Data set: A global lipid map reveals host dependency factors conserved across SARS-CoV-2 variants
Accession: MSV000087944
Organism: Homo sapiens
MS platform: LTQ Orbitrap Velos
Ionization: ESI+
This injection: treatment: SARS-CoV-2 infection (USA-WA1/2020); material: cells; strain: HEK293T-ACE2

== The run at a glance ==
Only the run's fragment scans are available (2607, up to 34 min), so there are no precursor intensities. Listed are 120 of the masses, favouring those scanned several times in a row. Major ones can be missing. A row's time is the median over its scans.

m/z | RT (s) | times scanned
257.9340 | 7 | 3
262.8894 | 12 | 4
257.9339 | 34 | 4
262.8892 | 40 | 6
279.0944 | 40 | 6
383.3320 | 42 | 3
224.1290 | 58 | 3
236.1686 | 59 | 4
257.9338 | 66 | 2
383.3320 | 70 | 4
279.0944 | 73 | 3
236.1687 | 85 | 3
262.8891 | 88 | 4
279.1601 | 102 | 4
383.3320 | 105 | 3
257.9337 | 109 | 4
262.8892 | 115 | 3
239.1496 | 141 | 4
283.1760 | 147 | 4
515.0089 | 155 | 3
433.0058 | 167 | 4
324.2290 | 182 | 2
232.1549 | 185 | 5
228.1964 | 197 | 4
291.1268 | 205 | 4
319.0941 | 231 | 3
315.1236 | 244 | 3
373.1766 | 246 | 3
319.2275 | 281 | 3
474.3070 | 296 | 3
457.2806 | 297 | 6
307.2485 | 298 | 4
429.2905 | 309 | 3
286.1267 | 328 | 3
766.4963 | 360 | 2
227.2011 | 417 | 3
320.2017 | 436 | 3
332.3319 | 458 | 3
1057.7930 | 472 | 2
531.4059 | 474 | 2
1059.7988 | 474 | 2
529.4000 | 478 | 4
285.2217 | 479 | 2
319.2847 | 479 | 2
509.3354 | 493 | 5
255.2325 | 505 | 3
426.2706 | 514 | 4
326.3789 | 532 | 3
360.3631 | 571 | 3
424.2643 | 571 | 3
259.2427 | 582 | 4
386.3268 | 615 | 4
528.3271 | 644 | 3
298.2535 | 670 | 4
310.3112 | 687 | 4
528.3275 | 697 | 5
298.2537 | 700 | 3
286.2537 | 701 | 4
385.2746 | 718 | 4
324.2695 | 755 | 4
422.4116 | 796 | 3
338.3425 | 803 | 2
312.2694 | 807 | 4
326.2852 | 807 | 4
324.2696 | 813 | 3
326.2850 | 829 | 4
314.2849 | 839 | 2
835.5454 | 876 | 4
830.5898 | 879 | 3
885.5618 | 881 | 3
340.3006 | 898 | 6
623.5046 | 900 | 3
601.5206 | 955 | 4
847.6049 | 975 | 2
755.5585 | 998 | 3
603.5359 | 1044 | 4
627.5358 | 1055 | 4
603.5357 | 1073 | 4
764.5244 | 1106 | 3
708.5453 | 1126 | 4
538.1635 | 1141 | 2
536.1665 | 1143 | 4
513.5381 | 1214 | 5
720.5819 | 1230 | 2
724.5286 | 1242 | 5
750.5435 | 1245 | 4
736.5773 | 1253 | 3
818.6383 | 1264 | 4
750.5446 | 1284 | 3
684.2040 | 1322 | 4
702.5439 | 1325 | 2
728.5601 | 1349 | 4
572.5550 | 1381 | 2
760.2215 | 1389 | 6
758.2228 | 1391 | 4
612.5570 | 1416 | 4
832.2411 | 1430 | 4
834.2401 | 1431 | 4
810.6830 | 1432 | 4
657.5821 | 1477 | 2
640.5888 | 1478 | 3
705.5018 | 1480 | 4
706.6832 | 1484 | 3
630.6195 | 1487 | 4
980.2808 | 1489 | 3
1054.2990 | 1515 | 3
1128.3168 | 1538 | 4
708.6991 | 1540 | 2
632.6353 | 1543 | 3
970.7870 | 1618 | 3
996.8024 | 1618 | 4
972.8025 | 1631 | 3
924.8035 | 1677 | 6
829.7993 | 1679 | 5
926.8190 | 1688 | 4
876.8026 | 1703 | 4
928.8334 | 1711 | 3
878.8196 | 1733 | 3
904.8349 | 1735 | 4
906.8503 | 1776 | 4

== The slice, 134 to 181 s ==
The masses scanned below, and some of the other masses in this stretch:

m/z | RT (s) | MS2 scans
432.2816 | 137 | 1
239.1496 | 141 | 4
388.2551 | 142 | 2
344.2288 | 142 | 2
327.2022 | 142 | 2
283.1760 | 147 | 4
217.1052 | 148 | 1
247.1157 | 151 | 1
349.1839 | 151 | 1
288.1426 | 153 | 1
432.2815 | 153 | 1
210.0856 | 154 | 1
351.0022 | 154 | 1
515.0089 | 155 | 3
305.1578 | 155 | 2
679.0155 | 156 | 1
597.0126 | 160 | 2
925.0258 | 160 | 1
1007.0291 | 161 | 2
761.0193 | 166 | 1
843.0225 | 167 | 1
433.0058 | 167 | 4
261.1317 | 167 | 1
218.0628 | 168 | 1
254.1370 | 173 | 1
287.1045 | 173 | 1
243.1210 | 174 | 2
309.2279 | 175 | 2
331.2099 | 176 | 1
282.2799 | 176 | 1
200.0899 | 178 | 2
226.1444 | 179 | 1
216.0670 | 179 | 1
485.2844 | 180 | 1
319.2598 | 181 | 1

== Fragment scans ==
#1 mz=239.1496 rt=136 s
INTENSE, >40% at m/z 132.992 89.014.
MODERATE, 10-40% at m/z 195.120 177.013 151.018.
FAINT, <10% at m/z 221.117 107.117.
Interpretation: Composition C10H23O6+; not identified further. This scan alone may not settle the call. Much of the strong signal is not assigned to this ion.

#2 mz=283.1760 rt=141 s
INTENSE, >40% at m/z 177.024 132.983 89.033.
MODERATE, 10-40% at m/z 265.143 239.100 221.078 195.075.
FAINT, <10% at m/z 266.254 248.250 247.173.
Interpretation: Composition C12H27O7+; not identified further. This scan alone may not settle the call. Much of the strong signal is not assigned to this ion.

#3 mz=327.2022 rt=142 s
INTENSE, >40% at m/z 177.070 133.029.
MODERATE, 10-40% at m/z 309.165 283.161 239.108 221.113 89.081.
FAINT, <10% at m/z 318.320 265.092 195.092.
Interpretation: [M+H]+ of C14H30O8; a weak lead is heptaethylene glycol, OCCOCCOCCOCCOCCOCCOCCO or something close to it.

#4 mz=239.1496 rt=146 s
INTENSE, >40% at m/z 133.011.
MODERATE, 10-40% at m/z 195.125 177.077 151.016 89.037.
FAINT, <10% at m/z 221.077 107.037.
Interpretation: Composition C10H23O6+; not identified further. This scan alone may not settle the call. Much of the strong signal is not assigned to this ion.

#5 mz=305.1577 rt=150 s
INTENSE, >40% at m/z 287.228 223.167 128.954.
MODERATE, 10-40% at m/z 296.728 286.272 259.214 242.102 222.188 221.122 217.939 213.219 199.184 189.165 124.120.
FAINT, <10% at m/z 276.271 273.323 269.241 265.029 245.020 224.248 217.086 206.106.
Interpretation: Composition C12H26NaO7+; not identified further. This ion alone may not settle the call. Much of the strong signal is not assigned to this ion.

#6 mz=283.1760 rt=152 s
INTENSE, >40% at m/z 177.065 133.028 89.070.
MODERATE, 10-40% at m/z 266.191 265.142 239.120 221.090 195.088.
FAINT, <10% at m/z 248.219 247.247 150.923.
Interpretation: Composition C12H27O7+; not identified further. This scan alone may not settle the call. Much of the strong signal is not assigned to this ion.

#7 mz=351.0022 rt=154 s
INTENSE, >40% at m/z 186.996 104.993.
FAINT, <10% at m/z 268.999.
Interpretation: Reads as salt cluster ion (C8H12O8Na5+). (p = 0.97)

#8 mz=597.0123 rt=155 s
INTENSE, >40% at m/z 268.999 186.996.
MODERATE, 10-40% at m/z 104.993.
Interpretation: Reads as salt cluster ion (C14H21O14Na8+). (p = 0.94)

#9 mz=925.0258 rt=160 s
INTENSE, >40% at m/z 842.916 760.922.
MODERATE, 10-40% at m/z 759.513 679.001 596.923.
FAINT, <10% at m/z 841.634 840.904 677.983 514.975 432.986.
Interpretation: Reads as salt cluster ion (C22H33O22Na12+). This scan alone may not settle the call. (p = 0.69)

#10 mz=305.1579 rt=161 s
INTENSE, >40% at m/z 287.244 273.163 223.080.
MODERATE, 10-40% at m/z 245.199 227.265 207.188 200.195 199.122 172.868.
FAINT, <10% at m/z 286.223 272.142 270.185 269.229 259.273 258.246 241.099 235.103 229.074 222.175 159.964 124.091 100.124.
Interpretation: Composition C12H26NaO7+; not identified further. This ion alone may not settle the call. Much of the strong signal is not assigned to this ion.

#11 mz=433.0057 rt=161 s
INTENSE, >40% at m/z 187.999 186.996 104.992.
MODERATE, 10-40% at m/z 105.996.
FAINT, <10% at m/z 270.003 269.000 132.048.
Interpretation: Reads as salt cluster ion (C10H15O10Na6+). (p = 0.68)

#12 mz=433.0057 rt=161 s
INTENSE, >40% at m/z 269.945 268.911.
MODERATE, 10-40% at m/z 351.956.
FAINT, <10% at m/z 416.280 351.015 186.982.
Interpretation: Likely inorganic or metal-containing ion. (p = 0.65)

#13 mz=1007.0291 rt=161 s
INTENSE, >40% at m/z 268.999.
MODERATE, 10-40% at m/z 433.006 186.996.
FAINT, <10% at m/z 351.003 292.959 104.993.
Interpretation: Reads as salt cluster ion (C24H36O24Na13+). (p = 0.54)

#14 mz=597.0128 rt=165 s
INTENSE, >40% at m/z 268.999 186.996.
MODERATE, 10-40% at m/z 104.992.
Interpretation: Reads as salt cluster ion (C14H21O14Na8+). (p = 0.94)

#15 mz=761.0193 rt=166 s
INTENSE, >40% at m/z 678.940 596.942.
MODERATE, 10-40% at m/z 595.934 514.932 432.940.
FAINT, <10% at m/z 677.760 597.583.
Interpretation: Reads as salt cluster ion (C18H27O18Na10+). This scan alone may not settle the call. (p = 0.83)

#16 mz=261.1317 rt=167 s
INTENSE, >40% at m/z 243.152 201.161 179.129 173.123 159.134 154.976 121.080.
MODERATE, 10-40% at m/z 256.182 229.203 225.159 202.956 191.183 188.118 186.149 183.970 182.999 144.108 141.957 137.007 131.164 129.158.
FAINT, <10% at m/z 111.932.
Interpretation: Tentative composition C10H22NaO6+. This scan alone may not settle the call. Much of the strong signal is not assigned to this ion.

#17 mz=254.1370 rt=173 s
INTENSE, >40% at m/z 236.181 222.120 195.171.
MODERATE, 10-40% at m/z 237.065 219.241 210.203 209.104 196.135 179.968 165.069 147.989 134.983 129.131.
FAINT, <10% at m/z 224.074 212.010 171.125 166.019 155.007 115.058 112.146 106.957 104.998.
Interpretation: Tentative composition C11H21NNaO4+. This ion alone may not settle the call. Much of the strong signal is not assigned to this ion.

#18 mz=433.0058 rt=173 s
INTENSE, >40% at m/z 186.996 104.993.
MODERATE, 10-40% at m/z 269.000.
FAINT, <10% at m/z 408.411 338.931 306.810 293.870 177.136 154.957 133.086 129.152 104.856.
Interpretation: Reads as salt cluster ion (C10H15O10Na6+). (p = 0.87)

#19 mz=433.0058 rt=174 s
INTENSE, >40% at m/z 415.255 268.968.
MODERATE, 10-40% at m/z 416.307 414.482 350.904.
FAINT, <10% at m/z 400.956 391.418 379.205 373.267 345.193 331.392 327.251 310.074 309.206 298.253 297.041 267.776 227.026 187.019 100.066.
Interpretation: Reads as salt cluster ion (C10H15O10Na6+). This scan alone may not settle the call. (p = 0.85)

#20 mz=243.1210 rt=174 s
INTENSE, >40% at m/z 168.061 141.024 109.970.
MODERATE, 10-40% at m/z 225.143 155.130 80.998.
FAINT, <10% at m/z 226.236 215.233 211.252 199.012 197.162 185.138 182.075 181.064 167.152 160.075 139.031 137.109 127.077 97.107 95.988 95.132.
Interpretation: Tentative composition C10H20NaO5+. This ion alone may not settle the call. Much of the strong signal is not assigned to this ion.

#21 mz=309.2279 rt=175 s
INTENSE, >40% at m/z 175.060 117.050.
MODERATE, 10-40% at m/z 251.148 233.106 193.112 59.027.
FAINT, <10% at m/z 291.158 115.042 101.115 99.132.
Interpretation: Composition C15H33O6+; not identified further. This scan alone may not settle the call. Much of the strong signal is not assigned to this ion.

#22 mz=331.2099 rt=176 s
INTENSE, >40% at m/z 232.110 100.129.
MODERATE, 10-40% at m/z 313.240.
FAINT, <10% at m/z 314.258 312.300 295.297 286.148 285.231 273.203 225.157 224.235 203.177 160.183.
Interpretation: Composition C15H32NaO6+; not identified further. This ion alone may not settle the call. Much of the strong signal is not assigned to this ion.

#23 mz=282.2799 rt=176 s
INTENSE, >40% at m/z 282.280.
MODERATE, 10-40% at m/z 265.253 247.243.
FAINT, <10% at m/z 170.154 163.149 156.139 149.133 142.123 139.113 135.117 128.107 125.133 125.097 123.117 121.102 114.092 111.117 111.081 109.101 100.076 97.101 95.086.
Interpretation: A weak lead: FA 18:1 amide, C18H35NO, [M+H]+. (p = 0.61).
Annotated peaks: 95.086 = C7H11+ (C11H25NO lost) | 97.101 = C7H13+ (C11H23NO lost) | 100.076 = C5H10NO+ (C13H26 lost) | 109.101 = C8H13+ (C10H23NO lost) | 111.081 = C7H11O+ (C11H25N lost) | 111.117 = C8H15+ (C10H21NO lost) | 114.092 = C6H12NO+ (C12H24 lost) | 121.102 = C9H13+ | 123.117 = C9H15+ (C9H21NO lost) | 125.097 = C8H13O+ (C10H23N lost) | 125.133 = C9H17+ (C9H19NO lost) | 128.107 = C7H14NO+ (C11H22 lost) | 135.117 = C10H15+ | 139.113 = C9H15O+ (C9H21N lost) | 142.123 = C8H16NO+ (C10H20 lost) | 149.133 = C11H17+ | 156.139 = C9H18NO+ (C9H18 lost) | 170.154 = C10H20NO+ (C8H16 lost) | 247.243 = C18H31+ (H2O + NH3 lost) | 265.253 = C18H33O+ (NH3 lost) | 282.280 = C18H36NO+ (precursor)

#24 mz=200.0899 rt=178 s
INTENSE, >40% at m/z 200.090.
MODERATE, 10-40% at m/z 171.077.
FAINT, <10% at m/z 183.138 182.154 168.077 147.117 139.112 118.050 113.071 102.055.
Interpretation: Low-mass fragments fit 171.077 C7H11N2O3+, 168.077 C7H10N3O2+.

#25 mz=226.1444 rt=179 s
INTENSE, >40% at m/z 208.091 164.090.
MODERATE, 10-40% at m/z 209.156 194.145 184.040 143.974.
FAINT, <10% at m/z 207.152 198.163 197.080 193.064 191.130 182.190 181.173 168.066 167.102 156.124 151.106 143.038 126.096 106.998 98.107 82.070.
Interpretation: Tentative composition C12H20NO3+. This scan alone may not settle the call. Much of the strong signal is not assigned to this ion.

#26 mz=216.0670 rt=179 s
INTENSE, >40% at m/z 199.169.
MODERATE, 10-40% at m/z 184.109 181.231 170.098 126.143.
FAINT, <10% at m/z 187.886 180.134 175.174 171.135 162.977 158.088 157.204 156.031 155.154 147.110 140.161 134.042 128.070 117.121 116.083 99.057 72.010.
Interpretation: Tentative composition C7H15NNaO3S+. This scan alone may not settle the call. Much of the strong signal is not assigned to this ion.

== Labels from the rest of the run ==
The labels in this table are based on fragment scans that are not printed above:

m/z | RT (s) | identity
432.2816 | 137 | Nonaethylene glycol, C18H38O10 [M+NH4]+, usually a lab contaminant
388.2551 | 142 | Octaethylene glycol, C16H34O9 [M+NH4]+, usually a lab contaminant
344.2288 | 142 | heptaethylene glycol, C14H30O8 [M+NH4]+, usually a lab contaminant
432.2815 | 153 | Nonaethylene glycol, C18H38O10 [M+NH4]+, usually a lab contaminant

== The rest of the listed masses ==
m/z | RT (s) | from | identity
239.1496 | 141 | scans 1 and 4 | probably C10H23O6+ (the spectrum may be mixed)
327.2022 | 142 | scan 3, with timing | probably [M+H]+ of the molecule that gives 344.2288 (heptaethylene glycol), usually a lab contaminant
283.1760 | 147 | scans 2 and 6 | probably C12H27O7+ (the spectrum may be mixed)
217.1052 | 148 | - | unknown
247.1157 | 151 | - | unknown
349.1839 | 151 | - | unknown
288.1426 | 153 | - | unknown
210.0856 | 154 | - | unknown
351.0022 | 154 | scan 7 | probably a salt cluster ion
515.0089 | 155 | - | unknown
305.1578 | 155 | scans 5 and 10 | probably C12H26NaO7+ (the spectrum may be mixed)
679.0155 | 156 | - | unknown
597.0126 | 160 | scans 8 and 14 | probably a salt cluster ion
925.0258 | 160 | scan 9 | probably a salt cluster ion
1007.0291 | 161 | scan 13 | probably a salt cluster ion
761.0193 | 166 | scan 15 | probably a salt cluster ion
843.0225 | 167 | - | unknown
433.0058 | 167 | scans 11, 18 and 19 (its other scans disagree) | probably a salt cluster ion
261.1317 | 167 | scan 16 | tentatively C10H22NaO6+ (the spectrum may be mixed)
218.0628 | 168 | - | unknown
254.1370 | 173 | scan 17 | tentatively C11H21NNaO4+ (the spectrum may be mixed)
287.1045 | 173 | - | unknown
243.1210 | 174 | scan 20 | tentatively C10H20NaO5+ (the spectrum may be mixed)
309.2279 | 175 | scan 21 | probably C15H33O6+ (the spectrum may be mixed)
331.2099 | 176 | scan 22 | probably C15H32NaO6+ (the spectrum may be mixed)
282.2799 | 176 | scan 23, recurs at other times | tentatively FA 18:1 amide, C18H35NO [M+H]+, usually a lab contaminant (perhaps background, or a peak's tail)
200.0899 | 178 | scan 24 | unknown
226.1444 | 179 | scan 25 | tentatively C12H20NO3+ (the spectrum may be mixed)
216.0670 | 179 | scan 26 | tentatively C7H15NNaO3S+ (the spectrum may be mixed)
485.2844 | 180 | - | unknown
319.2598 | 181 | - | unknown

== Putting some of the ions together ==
- At 142 s, 2 masses probably come from one molecule, heptaethylene glycol (C14H30O8), usually a lab contaminant: 344.2288 [M+NH4]+ and 327.2022 [M+H]+.